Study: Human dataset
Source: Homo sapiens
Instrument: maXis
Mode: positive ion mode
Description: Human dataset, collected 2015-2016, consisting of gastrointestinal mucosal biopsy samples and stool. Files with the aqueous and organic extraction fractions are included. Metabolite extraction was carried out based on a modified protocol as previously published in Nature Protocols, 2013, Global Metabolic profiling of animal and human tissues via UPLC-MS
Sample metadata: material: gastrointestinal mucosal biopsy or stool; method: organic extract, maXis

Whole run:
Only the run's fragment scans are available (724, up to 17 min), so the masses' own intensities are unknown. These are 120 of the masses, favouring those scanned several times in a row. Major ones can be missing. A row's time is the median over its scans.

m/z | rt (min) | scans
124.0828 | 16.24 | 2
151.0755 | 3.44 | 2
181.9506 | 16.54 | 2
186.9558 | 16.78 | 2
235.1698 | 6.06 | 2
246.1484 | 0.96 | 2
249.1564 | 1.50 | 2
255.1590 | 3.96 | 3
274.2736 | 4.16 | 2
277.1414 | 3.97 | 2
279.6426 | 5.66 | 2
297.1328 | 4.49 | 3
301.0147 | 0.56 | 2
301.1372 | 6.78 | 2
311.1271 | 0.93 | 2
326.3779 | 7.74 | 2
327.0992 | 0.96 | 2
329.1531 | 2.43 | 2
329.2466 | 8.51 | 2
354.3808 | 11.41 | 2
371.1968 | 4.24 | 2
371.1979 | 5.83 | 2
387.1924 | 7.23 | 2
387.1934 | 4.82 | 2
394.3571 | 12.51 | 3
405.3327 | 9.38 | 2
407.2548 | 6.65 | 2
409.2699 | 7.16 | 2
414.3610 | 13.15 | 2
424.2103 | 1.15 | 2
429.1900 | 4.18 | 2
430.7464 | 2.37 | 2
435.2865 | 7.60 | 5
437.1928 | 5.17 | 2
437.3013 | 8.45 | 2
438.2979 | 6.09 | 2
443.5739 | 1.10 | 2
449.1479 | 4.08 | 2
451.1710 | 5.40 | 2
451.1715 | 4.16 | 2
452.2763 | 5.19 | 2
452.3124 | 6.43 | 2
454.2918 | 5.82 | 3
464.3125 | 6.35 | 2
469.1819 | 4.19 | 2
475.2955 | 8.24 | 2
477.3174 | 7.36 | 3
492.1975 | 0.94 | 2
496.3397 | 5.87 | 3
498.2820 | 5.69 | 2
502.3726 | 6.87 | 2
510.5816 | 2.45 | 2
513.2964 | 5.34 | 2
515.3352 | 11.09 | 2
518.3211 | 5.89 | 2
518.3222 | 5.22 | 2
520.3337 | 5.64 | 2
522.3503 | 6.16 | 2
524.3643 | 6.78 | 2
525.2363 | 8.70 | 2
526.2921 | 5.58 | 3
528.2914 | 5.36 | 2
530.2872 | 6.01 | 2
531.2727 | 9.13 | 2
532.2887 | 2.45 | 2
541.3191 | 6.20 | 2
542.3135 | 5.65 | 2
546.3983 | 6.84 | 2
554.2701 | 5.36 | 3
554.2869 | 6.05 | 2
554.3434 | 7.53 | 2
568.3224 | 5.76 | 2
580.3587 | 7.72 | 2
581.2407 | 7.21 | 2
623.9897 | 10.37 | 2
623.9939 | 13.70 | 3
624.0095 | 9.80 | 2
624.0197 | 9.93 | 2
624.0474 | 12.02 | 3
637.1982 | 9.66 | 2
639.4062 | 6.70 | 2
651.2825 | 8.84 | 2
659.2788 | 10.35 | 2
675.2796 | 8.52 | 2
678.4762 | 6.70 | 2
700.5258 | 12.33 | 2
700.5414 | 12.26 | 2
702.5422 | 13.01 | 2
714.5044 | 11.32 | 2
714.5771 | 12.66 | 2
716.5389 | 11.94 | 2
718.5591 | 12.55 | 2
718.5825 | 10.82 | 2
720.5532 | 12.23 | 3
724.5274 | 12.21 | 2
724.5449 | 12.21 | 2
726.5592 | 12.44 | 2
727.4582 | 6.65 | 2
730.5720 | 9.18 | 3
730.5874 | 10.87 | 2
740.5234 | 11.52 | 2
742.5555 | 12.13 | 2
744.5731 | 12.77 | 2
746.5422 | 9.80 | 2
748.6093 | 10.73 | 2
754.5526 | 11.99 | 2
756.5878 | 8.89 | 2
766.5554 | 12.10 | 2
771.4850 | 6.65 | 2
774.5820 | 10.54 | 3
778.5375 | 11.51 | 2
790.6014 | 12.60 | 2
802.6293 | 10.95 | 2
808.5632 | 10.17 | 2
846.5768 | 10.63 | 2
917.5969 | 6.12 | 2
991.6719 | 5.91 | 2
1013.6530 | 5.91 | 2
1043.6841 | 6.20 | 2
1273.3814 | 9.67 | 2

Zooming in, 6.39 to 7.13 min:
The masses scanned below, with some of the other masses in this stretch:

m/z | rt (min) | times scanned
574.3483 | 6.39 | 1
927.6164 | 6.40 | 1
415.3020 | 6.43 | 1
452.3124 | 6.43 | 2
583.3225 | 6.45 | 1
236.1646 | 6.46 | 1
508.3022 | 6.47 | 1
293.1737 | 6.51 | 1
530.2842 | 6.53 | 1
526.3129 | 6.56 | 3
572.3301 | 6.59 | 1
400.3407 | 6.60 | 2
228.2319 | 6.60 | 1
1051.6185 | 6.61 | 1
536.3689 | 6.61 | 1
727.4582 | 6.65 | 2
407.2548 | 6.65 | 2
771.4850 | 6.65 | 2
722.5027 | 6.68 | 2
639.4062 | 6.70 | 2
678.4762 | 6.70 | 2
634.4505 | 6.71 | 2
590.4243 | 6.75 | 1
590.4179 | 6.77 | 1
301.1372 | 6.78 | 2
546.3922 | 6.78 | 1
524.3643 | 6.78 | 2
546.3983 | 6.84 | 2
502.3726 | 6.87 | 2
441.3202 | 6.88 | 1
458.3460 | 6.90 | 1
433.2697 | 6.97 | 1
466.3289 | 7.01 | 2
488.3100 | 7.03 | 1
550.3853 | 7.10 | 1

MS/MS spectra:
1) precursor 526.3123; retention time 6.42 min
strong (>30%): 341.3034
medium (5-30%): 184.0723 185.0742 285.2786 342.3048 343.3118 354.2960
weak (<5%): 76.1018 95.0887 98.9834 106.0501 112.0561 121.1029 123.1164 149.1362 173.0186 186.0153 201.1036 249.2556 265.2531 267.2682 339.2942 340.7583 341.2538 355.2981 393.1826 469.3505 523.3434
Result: Ion formula C24H49NO9P+; adduct and structure open. Class: Glycerophospholipids.
Peak formulas, by exact mass:
m/z 341.3034 C21H41O3+
m/z 285.2786 C18H37O2+
m/z 184.0723 C5H15NO4P+
m/z 106.0501 C3H8NO3+

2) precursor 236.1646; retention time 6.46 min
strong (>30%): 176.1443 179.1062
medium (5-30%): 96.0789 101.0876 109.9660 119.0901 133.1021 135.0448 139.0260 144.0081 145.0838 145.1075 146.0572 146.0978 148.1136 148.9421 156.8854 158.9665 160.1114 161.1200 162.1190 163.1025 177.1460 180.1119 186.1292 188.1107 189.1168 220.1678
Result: C14H22NO2+; most likely C14H21NO2 as [M+H]+. No structure assigned.

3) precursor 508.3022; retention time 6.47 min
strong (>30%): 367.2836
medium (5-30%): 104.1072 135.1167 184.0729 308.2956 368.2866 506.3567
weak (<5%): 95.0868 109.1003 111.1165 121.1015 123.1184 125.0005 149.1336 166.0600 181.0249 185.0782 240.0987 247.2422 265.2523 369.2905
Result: Ion formula C24H47NO8P+; adduct and structure open. Class: Glycerophospholipids.
Peak formulas, by exact mass:
m/z 367.2836 C22H39O4+
m/z 308.2956 C20H38NO+
m/z 184.0729 C5H15NO4P+
m/z 181.0249 C5H10O5P+
m/z 135.1167 C10H15+
m/z 125.0005 C2H6O4P+
m/z 121.1015 C9H13+
m/z 104.1072 C5H14NO+

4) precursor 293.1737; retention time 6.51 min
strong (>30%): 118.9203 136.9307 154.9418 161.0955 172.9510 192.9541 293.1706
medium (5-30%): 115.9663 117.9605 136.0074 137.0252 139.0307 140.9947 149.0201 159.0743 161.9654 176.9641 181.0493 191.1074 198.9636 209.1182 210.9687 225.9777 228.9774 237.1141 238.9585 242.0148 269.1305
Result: Ion formula C17H25O4+; adduct and structure open. This scan alone may not settle the call. Some main peaks are unassigned, so the spectrum may be mixed.

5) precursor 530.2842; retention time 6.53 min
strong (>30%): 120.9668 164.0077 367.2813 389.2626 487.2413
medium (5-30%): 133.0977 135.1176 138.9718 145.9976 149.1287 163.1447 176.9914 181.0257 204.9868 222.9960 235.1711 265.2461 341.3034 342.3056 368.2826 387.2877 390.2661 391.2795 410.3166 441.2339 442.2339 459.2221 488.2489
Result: Probably PE 19:1, C24H46NO8P, as [M+Na]+.
Peak formulas, by exact mass:
m/z 487.2413 C22H41NaO8P+
m/z 391.2795 C22H40NaO4+
m/z 389.2626 C22H38NaO4+
m/z 387.2877 C23H40NaO3+
m/z 341.3034 C21H41O3+
m/z 222.9960 C4H9NaO7P+
m/z 204.9868 C4H7NaO6P+
m/z 176.9914 C3H7NaO5P+
m/z 164.0077 C2H8NNaO4P+
m/z 145.9976 C2H6NNaO3P+
m/z 135.1176 C10H15+

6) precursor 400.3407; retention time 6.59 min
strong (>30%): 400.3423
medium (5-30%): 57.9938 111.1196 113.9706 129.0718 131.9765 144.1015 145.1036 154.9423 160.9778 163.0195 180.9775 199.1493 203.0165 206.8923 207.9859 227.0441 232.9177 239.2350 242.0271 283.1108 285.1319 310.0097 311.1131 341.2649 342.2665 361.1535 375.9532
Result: Ion formula C23H46NO4+; adduct and structure open. Some main peaks are unassigned, so the spectrum may be mixed.

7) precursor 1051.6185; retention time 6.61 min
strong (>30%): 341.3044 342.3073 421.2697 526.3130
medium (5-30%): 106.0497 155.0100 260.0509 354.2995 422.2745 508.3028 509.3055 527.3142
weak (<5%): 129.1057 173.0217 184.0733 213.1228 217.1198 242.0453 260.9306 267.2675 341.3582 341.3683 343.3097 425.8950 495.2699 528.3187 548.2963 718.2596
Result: Ion formula C48H97N2O18P2+; adduct and structure open. Class: Glycerophospholipids.
Peak formulas, by exact mass:
m/z 354.2995 C21H40NO3+
m/z 341.3044 C21H41O3+
m/z 155.0100 C3H8O5P+
m/z 106.0497 C3H8NO3+

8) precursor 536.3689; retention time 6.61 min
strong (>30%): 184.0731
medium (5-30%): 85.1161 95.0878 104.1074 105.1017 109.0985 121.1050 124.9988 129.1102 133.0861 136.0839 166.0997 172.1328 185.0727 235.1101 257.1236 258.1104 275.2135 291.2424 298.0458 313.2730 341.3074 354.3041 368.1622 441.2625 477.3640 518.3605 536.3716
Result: lysophosphatidylcholine; LPC 19:1; C27H54NO7P; [M+H]+.
Peak formulas, by exact mass:
m/z 536.3716 C27H55NO7P+ (precursor)
m/z 518.3605 C27H53NO6P+
m/z 313.2730 C19H37O3+
m/z 184.0731 C5H15NO4P+
m/z 172.1328 C9H18NO2+
m/z 124.9988 C2H6O4P+
m/z 104.1074 C5H14NO+

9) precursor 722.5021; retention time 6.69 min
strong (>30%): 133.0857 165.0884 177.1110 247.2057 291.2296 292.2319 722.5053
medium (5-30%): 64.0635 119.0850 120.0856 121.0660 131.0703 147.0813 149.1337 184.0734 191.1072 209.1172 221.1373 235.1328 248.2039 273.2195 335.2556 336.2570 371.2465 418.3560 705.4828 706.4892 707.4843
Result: [M+NH4]+ of C37H68O12; a weak lead is CCCCCCCCCc1ccc(OCCOCCOCCOCCOCCOCCOCCOCCOCCOCCOCCO)cc1 or something close to it.
Ranked candidates for C37H68O12 [M+NH4]+:
26% CCCCCCCCCc1ccc(OCCOCCOCCOCCOCCOCCOCCOCCOCCOCCOCCO)cc1
14% CCCCCCC(C)(C)c1ccc(OCCOCCOCCOCCOCCOCCOCCOCCOCCOCCOCCO)cc1
3% CCC(C)CCC(CC)c1ccc(OCCOCCOCCOCCOCCOCCOCCOCCOCCOCCOCCO)cc1
57% none of these
Peak formulas, by exact mass:
m/z 722.5053 C37H72NO12+ (precursor)
m/z 705.4828 C37H69O12+
m/z 371.2465 C23H33NO3+•
m/z 335.2556 C21H35O3+
m/z 291.2296 C19H31O2+
m/z 273.2195 C19H29O+
m/z 247.2057 C17H27O+
m/z 235.1328 C14H19O3+
m/z 221.1373 C10H21O5+
m/z 209.1172 C12H17O3+
m/z 191.1072 C12H15O2+
m/z 177.1110 C8H17O4+
m/z 147.0813 C10H11O+
m/z 133.0857 C6H13O3+
m/z 131.0703 C6H11O3+
m/z 119.0850 C9H11+

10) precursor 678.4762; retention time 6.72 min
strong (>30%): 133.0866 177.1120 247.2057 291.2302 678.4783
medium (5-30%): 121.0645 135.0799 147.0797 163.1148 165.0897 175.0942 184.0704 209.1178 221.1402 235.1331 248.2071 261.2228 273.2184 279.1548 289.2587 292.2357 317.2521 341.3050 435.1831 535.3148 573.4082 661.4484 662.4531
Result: Ion formula probably C35H68NO11+.
Peak formulas, by exact mass:
m/z 678.4783 C35H68NO11+ (precursor)
m/z 661.4484 C35H65O11+
m/z 535.3148 C26H47O11+
m/z 341.3050 C21H41O3+
m/z 291.2302 C19H31O2+
m/z 261.2228 C18H29O+
m/z 247.2057 C17H27O+
m/z 235.1331 C14H19O3+
m/z 221.1402 C13H19NO2+•
m/z 209.1178 C12H17O3+
m/z 177.1120 C8H17O4+
m/z 165.0897 C10H13O2+
m/z 147.0797 C10H11O+
m/z 135.0799 C9H11O+
m/z 133.0866 C6H13O3+
m/z 121.0645 C8H9O+

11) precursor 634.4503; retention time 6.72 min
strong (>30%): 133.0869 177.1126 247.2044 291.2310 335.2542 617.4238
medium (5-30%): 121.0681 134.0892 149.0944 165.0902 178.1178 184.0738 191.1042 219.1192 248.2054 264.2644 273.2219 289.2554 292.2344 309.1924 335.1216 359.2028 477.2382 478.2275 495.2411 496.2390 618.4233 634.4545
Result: Tentatively Nonoxynol-9, CCCCCCCCCc1ccc(OCCOCCOCCOCCOCCOCCOCCOCCOCCO)cc1 (C33H60O10, [M+NH4]+). Class: Phenol ethers.
Ranked candidates for C33H60O10 [M+NH4]+:
50% Nonoxynol-9, CCCCCCCCCc1ccc(OCCOCCOCCOCCOCCOCCOCCOCCOCCO)cc1
7% CCC(C)CCC(CC)c1ccc(OCCOCCOCCOCCOCCOCCOCCOCCOCCO)cc1
6% CCC(C)CC(C)(CC)c1ccc(OCCOCCOCCOCCOCCOCCOCCOCCOCCO)cc1
5% CCCCCCC(C)(C)c1ccc(OCCOCCOCCOCCOCCOCCOCCOCCOCCO)cc1
32% none of these
Peak formulas, by exact mass:
m/z 634.4545 C33H64NO10+ (precursor)
m/z 618.4233 C32H60NO10+
m/z 617.4238 C33H61O10+
m/z 335.1216 C13H21NO9+•
m/z 291.2310 C19H31O2+
m/z 273.2219 C19H29O+
m/z 247.2044 C17H27O+
m/z 177.1126 C8H17O4+
m/z 165.0902 C10H13O2+
m/z 133.0869 C6H13O3+

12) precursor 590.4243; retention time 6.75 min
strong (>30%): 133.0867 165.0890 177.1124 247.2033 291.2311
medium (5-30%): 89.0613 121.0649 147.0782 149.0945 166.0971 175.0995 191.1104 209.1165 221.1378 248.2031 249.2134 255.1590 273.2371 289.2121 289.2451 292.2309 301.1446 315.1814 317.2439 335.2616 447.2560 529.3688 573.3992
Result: [M+NH4]+ of C31H56O9; a weak lead is CCCCCCCCCc1ccc(OCCOCCOCCOCCOCCOCCOCCOCCO)cc1 or something close to it. Class: Benzene and substituted derivatives.
Ranked candidates for C31H56O9 [M+NH4]+:
19% CCCCCCC(C)(C)c1ccc(OCCOCCOCCOCCOCCOCCOCCOCCO)cc1
19% CCCCCCCCCc1ccc(OCCOCCOCCOCCOCCOCCOCCOCCO)cc1
62% none of these
Peak formulas, by exact mass:
m/z 573.3992 C31H57O9+
m/z 529.3688 C29H53O8+
m/z 447.2560 C22H39O9+
m/z 315.1814 C16H27O6+
m/z 301.1446 C18H21O4+
m/z 291.2311 C19H31O2+
m/z 255.1590 C14H23O4+
m/z 247.2033 C17H27O+
m/z 209.1165 C12H17O3+
m/z 175.0995 C11H13NO+•
m/z 121.0649 C8H9O+

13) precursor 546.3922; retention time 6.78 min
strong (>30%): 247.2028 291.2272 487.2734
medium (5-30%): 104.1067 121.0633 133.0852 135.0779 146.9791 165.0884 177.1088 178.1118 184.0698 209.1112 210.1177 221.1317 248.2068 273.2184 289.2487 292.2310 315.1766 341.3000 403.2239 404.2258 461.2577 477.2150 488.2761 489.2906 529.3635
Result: Neutral losses: NH3 to 529.3635. By mass alone: 104.1067 C5H14NO+. No formula scored well. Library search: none.

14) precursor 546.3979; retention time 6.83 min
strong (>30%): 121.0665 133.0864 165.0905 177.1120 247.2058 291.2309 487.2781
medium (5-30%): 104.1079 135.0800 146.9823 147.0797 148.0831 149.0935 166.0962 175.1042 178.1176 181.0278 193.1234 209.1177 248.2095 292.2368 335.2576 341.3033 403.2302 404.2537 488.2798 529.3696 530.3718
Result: Ion formula C29H56NO8+; adduct and structure open.
Peak formulas, by exact mass:
m/z 529.3696 C29H53O8+
m/z 403.2302 C20H35O8+
m/z 341.3033 C21H41O3+
m/z 291.2309 C19H31O2+
m/z 247.2058 C17H27O+
m/z 209.1177 C12H17O3+
m/z 193.1234 C12H17O2+
m/z 165.0905 C10H13O2+
m/z 147.0797 C10H11O+
m/z 135.0800 C9H11O+

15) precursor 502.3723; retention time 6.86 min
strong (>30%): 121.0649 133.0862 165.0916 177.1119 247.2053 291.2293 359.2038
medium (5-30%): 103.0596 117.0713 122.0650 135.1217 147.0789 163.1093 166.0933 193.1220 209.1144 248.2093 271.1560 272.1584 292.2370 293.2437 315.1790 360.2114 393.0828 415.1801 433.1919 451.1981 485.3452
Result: [M+NH4]+ of C27H48O7; a weak lead is CCCCCCCCCc1ccc(OCCOCCOCCOCCOCCOCCO)cc1 or something close to it. Class: Benzene and substituted derivatives.
Ranked candidates for C27H48O7 [M+NH4]+:
37% CCCCCCCCCc1ccc(OCCOCCOCCOCCOCCOCCO)cc1
29% CCCCCCC(C)(C)c1ccc(OCCOCCOCCOCCOCCOCCO)cc1
4% CCC(C)CCC(CC)c1ccc(OCCOCCOCCOCCOCCOCCO)cc1
30% none of these
Peak formulas, by exact mass:
m/z 485.3452 C27H49O7+
m/z 359.2038 C18H31O7+
m/z 315.1790 C16H27O6+
m/z 292.2370 C19H32O2+•
m/z 247.2053 C17H27O+
m/z 193.1220 C12H17O2+
m/z 165.0916 C10H13O2+
m/z 147.0789 C10H11O+
m/z 121.0649 C8H9O+

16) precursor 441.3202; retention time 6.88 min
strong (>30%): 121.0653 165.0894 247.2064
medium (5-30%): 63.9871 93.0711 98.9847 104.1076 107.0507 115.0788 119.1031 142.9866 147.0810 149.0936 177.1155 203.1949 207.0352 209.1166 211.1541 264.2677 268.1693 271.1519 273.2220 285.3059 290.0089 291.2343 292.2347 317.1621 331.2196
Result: C25H45O6+; most likely C25H44O6 as [M+H]+. No structure assigned.

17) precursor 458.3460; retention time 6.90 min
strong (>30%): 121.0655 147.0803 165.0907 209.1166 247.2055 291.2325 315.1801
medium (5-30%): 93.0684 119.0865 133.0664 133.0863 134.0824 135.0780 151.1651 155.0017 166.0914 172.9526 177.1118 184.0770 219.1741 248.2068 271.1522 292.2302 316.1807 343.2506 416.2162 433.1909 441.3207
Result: Elutes with scan 16, and together they fit one molecule, C25H44O6, as [M+H]+ there and [M+NH4]+ here. So this ion is probably C25H48NO6+.
Ranked candidates for C25H44O6 [M+NH4]+:
25% CCCCCCCCCc1ccc(OCCOCCOCCOCCOCCO)cc1
3% CC(C)CCCCCCc1ccc(OCCOCCOCCOCCOCCO)cc1
72% none of these
Peak formulas, by exact mass:
m/z 441.3207 C25H45O6+
m/z 343.2506 C22H33NO2+•
m/z 315.1801 C16H27O6+
m/z 271.1522 C14H23O5+
m/z 247.2055 C17H27O+
m/z 219.1741 C15H23O+
m/z 209.1166 C12H17O3+
m/z 165.0907 C10H13O2+
m/z 147.0803 C10H11O+
m/z 121.0655 C8H9O+
m/z 119.0865 C9H11+

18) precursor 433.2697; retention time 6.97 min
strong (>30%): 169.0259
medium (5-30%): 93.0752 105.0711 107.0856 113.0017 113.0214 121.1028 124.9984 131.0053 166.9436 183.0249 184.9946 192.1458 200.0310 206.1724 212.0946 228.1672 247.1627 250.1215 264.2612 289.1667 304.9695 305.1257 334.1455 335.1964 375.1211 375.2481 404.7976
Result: Ion formula probably C22H42O6P+. This scan alone may not settle the call. Some main peaks are unassigned, so the spectrum may be mixed.

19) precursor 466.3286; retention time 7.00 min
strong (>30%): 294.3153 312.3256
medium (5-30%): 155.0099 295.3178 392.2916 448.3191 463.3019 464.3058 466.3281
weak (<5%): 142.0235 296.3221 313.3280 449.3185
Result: C23H49NO6P+; most likely C23H48NO6P as [M+H]+. No structure assigned. Class: Glycerophospholipids.
Ranked candidates for C23H48NO6P [M+H]+:
9% CCCCCCCCC=CCCCCCCCCNCCOP(=O)(O)OCC(O)CO (in silico)
91% none of these
Peak formulas, by exact mass:
m/z 466.3281 C23H49NO6P+ (precursor)
m/z 448.3191 C23H47NO5P+
m/z 392.2916 C20H43NO4P+
m/z 312.3256 C20H42NO+
m/z 294.3153 C20H40N+
m/z 155.0099 C3H8O5P+

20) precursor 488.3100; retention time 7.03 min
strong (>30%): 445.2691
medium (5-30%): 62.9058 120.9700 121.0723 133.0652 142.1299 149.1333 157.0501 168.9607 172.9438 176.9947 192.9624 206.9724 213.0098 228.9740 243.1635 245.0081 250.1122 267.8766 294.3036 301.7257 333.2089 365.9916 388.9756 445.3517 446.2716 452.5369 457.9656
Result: Appears at about the same time as scan 19, and the two masses fit one molecule, C23H48NO6P, as [M+H]+ there and [M+Na]+ here. Probably LPE O-18:1, C23H48NO6P, as [M+Na]+.
Peak formulas, by exact mass:
m/z 445.2691 C21H43NaO6P+
m/z 149.1333 C11H17+
m/z 133.0652 C9H9O+

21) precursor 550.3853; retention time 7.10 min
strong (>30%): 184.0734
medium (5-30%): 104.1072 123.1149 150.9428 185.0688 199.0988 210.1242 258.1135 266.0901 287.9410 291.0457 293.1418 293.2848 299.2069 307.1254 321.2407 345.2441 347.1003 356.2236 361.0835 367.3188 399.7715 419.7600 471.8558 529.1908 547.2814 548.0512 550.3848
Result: lysophosphatidylcholine; LPC 20:1; C28H56NO7P; [M+H]+.
Peak formulas, by exact mass:
m/z 550.3848 C28H57NO7P+ (precursor)
m/z 367.3188 C23H43O3+
m/z 293.2848 C20H37O+
m/z 210.1242 C8H21NO3P+
m/z 184.0734 C5H15NO4P+
m/z 150.9428 C2O6P+
m/z 104.1072 C5H14NO+

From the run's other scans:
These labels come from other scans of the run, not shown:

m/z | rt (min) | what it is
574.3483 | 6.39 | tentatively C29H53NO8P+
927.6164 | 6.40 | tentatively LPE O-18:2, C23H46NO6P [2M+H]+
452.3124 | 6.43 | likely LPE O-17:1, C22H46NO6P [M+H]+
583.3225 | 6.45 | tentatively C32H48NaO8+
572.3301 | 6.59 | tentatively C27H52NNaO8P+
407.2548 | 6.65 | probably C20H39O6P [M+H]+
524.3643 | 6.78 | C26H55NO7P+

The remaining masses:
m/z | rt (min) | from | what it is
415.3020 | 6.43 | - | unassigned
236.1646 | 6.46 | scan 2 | probably C14H21NO2 [M+H]+
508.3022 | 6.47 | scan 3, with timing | probably [M+H]+ of the molecule that gives 530.2842 (likely PE 19:1)
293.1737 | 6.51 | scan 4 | probably C17H25O4+ (the spectrum may be mixed)
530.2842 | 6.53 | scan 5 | likely PE 19:1, C24H46NO8P [M+Na]+
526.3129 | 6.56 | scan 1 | C24H49NO9P+
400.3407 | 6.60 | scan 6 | probably C23H46NO4+ (the spectrum may be mixed)
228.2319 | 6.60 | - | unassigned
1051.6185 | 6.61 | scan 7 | C48H97N2O18P2+
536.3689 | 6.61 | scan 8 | LPC 19:1, C27H54NO7P [M+H]+
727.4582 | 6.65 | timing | probably [M+Na]+ of the molecule that gives 722.5027 (C37H68O12), usually a lab contaminant
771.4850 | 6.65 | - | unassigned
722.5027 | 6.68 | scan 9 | tentatively CCCCCCCCCc1ccc(OCCOCCOCCOCCOCCOCCOCCOCCOCCOCCOCCO)cc1 or an isomer, C37H68O12 [M+NH4]+, usually a lab contaminant
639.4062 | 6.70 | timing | probably [M+Na]+ of the molecule that gives 634.4505 (tentatively Nonoxynol-9), usually a lab contaminant
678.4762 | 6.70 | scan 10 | tentatively C35H68NO11+, in a PEG-type series, so probably a contaminant
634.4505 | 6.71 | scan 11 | tentatively Nonoxynol-9, C33H60O10 [M+NH4]+, usually a lab contaminant
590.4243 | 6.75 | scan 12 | tentatively CCCCCCCCCc1ccc(OCCOCCOCCOCCOCCOCCOCCOCCO)cc1 or an isomer, C31H56O9 [M+NH4]+, usually a lab contaminant
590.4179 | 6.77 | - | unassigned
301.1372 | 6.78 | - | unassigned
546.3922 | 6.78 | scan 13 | unassigned
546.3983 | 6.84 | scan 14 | C29H56NO8+, in a PEG-type series, so probably a contaminant
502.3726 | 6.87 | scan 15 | tentatively CCCCCCCCCc1ccc(OCCOCCOCCOCCOCCOCCO)cc1 or an isomer, C27H48O7 [M+NH4]+, usually a lab contaminant
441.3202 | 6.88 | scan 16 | probably C25H44O6 [M+H]+
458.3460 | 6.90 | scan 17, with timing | probably [M+NH4]+ of the molecule that gives 441.3202 (C25H44O6)
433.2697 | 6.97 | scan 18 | tentatively C22H42O6P+ (the spectrum may be mixed)
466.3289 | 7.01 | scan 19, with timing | probably [M+H]+ of the molecule that gives 488.3100 (likely LPE O-18:1)
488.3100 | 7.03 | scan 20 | likely LPE O-18:1, C23H48NO6P [M+Na]+
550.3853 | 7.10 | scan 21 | LPC 20:1, C28H56NO7P [M+H]+

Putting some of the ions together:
- At 6.53 min, 2 masses probably come from one molecule, likely PE 19:1 (C24H46NO8P): 530.2842 [M+Na]+ and 508.3022 [M+H]+.
- At 6.68 min, 2 masses probably come from one molecule, tentatively CCCCCCCCCc1ccc(OCCOCCOCCOCCOCCOCCOCCOCCOCCOCCOCCO)cc1 or an isomer (C37H68O12), usually a lab contaminant: 722.5027 [M+NH4]+ and 727.4582 [M+Na]+.
- At 6.71 min, 2 masses probably come from one molecule, tentatively Nonoxynol-9 (C33H60O10), usually a lab contaminant: 634.4505 [M+NH4]+ and 639.4062 [M+Na]+.
- At 6.88 min, 2 masses probably come from one molecule, C25H44O6: 441.3202 [M+H]+ and 458.3460 [M+NH4]+.
- At 7.03 min, 2 masses probably come from one molecule, likely LPE O-18:1 (C23H48NO6P): 488.3100 [M+Na]+ and 466.3289 [M+H]+.